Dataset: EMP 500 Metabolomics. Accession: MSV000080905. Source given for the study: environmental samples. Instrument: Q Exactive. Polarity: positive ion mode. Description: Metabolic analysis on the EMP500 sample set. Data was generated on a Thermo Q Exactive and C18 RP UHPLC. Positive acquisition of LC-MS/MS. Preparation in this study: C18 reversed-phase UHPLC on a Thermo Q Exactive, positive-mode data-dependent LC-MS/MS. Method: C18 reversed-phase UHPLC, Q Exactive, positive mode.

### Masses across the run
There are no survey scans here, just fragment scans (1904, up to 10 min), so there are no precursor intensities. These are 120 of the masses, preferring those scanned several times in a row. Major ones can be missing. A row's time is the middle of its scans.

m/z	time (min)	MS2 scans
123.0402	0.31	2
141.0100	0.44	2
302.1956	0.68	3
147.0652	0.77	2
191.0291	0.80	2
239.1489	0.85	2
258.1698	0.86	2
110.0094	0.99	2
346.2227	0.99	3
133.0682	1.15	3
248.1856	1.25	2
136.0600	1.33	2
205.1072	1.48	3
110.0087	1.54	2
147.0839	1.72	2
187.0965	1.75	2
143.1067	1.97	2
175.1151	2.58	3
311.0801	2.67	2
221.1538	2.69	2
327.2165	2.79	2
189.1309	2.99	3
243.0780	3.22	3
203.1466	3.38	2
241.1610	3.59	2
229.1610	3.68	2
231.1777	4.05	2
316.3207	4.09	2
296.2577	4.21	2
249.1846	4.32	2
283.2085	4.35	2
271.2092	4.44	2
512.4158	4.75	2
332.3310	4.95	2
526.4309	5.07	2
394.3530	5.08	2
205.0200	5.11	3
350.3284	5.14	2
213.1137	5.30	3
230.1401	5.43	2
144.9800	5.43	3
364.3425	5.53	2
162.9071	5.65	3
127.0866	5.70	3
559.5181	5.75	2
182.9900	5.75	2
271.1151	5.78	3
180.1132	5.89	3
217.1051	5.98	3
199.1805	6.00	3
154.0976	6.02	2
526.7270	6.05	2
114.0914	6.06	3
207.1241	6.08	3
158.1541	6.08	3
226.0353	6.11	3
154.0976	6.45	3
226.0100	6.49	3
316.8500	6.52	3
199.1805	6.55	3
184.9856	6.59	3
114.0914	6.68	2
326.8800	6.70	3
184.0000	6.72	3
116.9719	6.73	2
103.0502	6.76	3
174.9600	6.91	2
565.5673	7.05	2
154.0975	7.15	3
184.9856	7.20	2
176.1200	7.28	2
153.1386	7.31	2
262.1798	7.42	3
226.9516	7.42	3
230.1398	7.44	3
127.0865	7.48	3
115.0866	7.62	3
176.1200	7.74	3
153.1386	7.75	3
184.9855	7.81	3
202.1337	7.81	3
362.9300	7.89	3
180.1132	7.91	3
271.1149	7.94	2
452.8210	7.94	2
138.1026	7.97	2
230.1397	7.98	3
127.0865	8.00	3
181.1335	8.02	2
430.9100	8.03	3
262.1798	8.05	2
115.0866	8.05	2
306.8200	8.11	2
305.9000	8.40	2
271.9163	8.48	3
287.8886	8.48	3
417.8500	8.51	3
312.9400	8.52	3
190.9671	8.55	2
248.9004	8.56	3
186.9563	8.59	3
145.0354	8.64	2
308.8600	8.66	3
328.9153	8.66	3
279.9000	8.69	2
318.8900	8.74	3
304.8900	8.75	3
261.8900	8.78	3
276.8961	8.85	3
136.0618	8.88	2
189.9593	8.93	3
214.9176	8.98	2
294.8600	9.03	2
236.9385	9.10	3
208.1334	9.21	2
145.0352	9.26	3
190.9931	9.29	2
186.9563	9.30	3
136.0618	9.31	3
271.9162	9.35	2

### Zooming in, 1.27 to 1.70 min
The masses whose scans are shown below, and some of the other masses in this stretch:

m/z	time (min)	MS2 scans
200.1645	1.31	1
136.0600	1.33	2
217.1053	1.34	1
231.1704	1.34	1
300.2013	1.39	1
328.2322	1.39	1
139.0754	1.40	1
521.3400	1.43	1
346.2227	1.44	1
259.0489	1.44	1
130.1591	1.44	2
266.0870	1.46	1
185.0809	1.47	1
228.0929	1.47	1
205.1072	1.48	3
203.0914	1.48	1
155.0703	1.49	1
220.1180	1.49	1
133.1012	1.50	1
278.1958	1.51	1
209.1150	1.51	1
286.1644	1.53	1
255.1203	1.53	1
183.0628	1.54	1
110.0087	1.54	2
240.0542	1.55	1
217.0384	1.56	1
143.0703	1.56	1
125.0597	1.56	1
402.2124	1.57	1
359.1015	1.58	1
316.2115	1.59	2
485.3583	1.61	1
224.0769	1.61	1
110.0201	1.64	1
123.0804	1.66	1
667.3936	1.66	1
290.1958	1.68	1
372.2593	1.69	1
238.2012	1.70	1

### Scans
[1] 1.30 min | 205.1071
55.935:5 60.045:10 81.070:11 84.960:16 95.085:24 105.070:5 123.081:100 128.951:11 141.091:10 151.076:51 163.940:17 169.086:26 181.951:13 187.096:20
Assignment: Likely formula C9H16O5 ([M+H]+, ion C9H17O5+). Estimated probability 0.96.
Ranked candidates for C9H16O5 [M+H]+: 15% 4-hydroxynonanedioic acid, O=C(O)CCCCC(O)CCC(=O)O; 8% 3-hydroxynonanedioic acid, O=C(O)CCCCCC(O)CC(=O)O (in silico); 7% 2-hydroxynonanedioic acid, O=C(O)CCCCCCC(O)C(=O)O; 70% other
Fragment ions: 81.070 C6H9+; 95.085 C7H11+; 105.070 C8H9+; 123.081 C8H11O+; 141.091 C8H13O2+ loss of CH2O2 + H2O; 151.076 C9H11O2+ loss of 3 H2O; 169.086 C9H13O3+ loss of 2 H2O; 187.096 C9H15O4+ loss of H2O

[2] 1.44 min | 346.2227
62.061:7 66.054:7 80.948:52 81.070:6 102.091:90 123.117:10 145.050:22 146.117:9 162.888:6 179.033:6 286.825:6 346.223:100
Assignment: Likely formula C17H31NO6 ([M+H]+, ion C17H32NO6+). Estimated probability 0.91.
Ranked candidates for C17H31NO6 [M+H]+: 16% CC1(C)CC(OC(=O)CCC(=O)OCCO)CC(C)(C)N1CCO (in silico); 5% CC1(C)CC(OCCOC(=O)CCC(=O)O)CC(C)(C)N1CCO (in silico); 79% other
Fragment ions: 62.061 C2H8NO+; 81.070 C6H9+; 102.091 C5H12NO+; 123.117 C9H15+; 145.050 C6H9O4+; 146.117 C7H16NO2+; 346.223 precursor

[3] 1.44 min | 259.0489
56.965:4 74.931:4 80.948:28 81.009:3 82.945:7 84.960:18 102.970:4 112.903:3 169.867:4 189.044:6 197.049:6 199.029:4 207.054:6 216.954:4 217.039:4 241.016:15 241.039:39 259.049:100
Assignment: Neutral losses: H2O to 241.039, C2H4O2 to 199.029. Formula: undetermined. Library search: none.

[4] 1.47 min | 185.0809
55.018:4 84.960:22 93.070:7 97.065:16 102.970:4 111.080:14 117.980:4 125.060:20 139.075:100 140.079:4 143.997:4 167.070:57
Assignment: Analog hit: Tropic acid | O=C(O)C(CO)c1ccccc1 | [M+H]+ | delta +18.0106 | +H2O. That gives C9H13O4+. The scaffold is a hypothesis.
Fragment ions: 93.070 C7H9+ loss of C2H4O4; 111.080 C7H11O+ loss of C2H2O3; 125.060 C7H9O2+ loss of C2H4O2; 139.075 C8H11O2+ loss of CH2O2; 167.070 C9H11O3+ loss of H2O

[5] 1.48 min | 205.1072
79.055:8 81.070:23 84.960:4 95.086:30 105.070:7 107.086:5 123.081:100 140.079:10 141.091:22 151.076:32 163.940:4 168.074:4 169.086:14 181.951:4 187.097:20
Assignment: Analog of Hydroxysebacic acid (O=C(O)CCCCCCC(O)CC(=O)O); mass difference -14.0157, -CH2. Ion C9H17O5+, neutral C9H16O5. The formula is firmer than the structure.
Fragment ions: 79.055 C6H7+; 81.070 C6H9+; 95.086 C7H11+; 105.070 C8H9+; 123.081 C8H11O+; 141.091 C8H13O2+ loss of CH2O2 + H2O; 151.076 C9H11O2+ loss of 3 H2O; 169.086 C9H13O3+ loss of 2 H2O; 187.097 C9H15O4+ loss of H2O

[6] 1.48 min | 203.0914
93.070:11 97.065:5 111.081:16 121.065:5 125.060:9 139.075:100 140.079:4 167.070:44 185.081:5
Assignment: Likely formula C9H14O5 ([M+H]+, ion C9H15O5+). Estimated probability 0.88.
Fragment ions: 93.070 C7H9+; 97.065 C6H9O+; 111.081 C7H11O+ loss of C2H4O4; 121.065 C8H9O+; 125.060 C7H9O2+ loss of C2H6O3; 139.075 C8H11O2+ loss of CH2O2 + H2O; 167.070 C9H11O3+ loss of 2 H2O; 185.081 C9H13O4+ loss of H2O

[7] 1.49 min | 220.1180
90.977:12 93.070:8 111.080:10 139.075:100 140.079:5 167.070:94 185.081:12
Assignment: Comes out with scan 6, and the two masses fit one molecule, C9H14O5, as [M+H]+ there and [M+NH4]+ here. So this ion is probably C9H18NO5+.
Ranked candidates for C9H14O5 [M+NH4]+: 11% 4-oxononanedioic acid, O=C(O)CCCCC(=O)CCC(=O)O; 5% 5-oxononanedioic acid, O=C(O)CCCC(=O)CCCC(=O)O; 84% other
Fragment ions: 93.070 C7H9+; 111.080 C7H11O+; 139.075 C8H11O2+; 167.070 C9H11O3+ loss of 2 H2O + NH3; 185.081 C9H13O4+ loss of H2O + NH3

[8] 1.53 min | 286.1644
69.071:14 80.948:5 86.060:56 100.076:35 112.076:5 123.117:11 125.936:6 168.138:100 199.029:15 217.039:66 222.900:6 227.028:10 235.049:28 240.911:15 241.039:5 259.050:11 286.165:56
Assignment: Best ion formula, uncertain: C14H24NO5+. A better scan would help confirm this. Estimated probability 0.88.
Fragment ions: 69.071 C5H9+; 86.060 C4H8NO+; 100.076 C5H10NO+; 112.076 C6H10NO+; 123.117 C9H15+; 168.138 C10H18NO+; 286.165 precursor

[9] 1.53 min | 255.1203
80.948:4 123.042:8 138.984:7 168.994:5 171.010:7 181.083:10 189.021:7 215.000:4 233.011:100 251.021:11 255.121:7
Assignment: Reads as inorganic or metal-containing ion. A better scan would help confirm this. Estimated probability 0.78.

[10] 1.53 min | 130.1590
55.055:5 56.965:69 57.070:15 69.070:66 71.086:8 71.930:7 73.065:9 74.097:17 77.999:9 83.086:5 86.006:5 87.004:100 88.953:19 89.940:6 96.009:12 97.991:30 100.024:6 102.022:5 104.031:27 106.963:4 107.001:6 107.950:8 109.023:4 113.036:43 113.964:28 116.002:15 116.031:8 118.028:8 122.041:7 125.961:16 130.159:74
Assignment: Best ion formula, uncertain: C8H20N+. Some main peaks are unassigned, so the spectrum may be mixed.

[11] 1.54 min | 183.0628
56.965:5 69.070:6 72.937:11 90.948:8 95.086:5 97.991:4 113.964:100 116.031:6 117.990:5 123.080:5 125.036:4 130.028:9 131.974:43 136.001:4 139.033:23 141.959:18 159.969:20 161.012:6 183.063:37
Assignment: Best ion formula, uncertain: C7H12NaO4+. This ion alone may not settle the call. Some main peaks are unassigned, so the spectrum may be mixed.

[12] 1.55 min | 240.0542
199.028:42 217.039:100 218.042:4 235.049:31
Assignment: Reads as metal adduct ion. Estimated probability 0.58.

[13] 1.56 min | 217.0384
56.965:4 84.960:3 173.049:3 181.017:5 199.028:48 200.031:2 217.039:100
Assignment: Reads as metal adduct ion. Estimated probability 0.60.

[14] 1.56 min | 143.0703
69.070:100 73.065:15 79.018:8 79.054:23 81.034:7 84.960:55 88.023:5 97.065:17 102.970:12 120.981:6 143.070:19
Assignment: Composition C7H11O3+; not identified further. Estimated probability 1.00.
Ranked candidates for C7H12O4 [M+H-H2O]+: 34% pimelic acid, O=C(O)CCCCCC(=O)O; 66% other
Fragment ions: 69.070 C5H9+ loss of C2H2O3; 73.065 C4H9O+ loss of C3H2O2; 79.018 C5H3O+; 79.054 C6H7+ loss of CH2O2 + H2O; 81.034 C5H5O+ loss of C2H6O2; 97.065 C6H9O+ loss of CH2O2; 143.070 precursor

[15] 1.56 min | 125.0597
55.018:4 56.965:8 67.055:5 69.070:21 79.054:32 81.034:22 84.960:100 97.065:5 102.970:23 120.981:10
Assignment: Best ion formula, uncertain: C7H9O2+. Some main peaks are unassigned, so the spectrum may be mixed.

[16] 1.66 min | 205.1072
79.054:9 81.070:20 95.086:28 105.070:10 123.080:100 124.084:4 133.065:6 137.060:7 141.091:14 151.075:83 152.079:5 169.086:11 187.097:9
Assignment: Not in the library, but it fragments like Hydroxysebacic acid (O=C(O)CCCCCCC(O)CC(=O)O) offset by -14.0157 = -CH2. Ion C9H17O5+, neutral C9H16O5. Suggests one CH2 fewer (demethylated form or lower homolog). The link is tentative.
Fragment ions: 79.054 C6H7+; 81.070 C6H9+; 95.086 C7H11+; 105.070 C8H9+; 123.080 C8H11O+; 133.065 C9H9O+; 141.091 C8H13O2+ loss of CH2O2 + H2O; 151.075 C9H11O2+ loss of 3 H2O; 169.086 C9H13O3+ loss of 2 H2O; 187.097 C9H15O4+ loss of H2O

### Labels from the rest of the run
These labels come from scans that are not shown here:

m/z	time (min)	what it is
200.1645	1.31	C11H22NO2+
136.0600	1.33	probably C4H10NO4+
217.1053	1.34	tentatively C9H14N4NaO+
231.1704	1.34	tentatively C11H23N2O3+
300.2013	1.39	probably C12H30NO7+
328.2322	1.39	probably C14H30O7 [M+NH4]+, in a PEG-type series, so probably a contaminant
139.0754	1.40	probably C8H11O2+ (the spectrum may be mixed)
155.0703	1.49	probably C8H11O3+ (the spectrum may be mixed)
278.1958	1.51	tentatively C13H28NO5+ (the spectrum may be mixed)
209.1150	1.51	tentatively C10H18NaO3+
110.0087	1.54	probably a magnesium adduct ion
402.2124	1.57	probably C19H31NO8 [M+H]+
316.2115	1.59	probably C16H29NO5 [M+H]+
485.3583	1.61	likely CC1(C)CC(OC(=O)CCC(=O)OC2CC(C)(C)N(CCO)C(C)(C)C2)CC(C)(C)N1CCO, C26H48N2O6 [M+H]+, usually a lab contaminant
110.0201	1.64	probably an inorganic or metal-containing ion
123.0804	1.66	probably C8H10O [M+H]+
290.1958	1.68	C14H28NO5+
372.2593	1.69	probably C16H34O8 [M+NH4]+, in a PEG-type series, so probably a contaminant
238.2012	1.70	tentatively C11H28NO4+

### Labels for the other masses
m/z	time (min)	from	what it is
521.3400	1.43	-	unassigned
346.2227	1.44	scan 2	probably C17H31NO6 [M+H]+
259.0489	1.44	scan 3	unassigned
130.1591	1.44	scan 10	tentatively C8H20N+ (the spectrum may be mixed)
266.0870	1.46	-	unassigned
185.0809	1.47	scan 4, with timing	probably [M+H-H2O]+ of the molecule that gives 203.0914 (C9H14O5)
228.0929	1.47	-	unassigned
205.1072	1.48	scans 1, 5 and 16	probably C9H16O5 [M+H]+
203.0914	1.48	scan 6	probably C9H14O5 [M+H]+
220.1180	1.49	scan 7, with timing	probably [M+NH4]+ of the molecule that gives 203.0914 (C9H14O5)
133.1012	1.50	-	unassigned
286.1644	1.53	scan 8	tentatively C14H24NO5+
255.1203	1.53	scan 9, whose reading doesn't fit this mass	unassigned
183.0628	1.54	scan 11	tentatively C7H12NaO4+ (the spectrum may be mixed)
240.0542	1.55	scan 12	probably a metal adduct ion
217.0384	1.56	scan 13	probably a metal adduct ion
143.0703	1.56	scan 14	C7H11O3+
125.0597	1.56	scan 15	tentatively C7H9O2+ (the spectrum may be mixed)
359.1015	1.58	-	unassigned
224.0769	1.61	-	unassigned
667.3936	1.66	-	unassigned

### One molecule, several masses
- At 1.48 min, 3 masses probably come from one molecule, C9H14O5: 203.0914 [M+H]+, 220.1180 [M+NH4]+ and 185.0809 [M+H-H2O]+.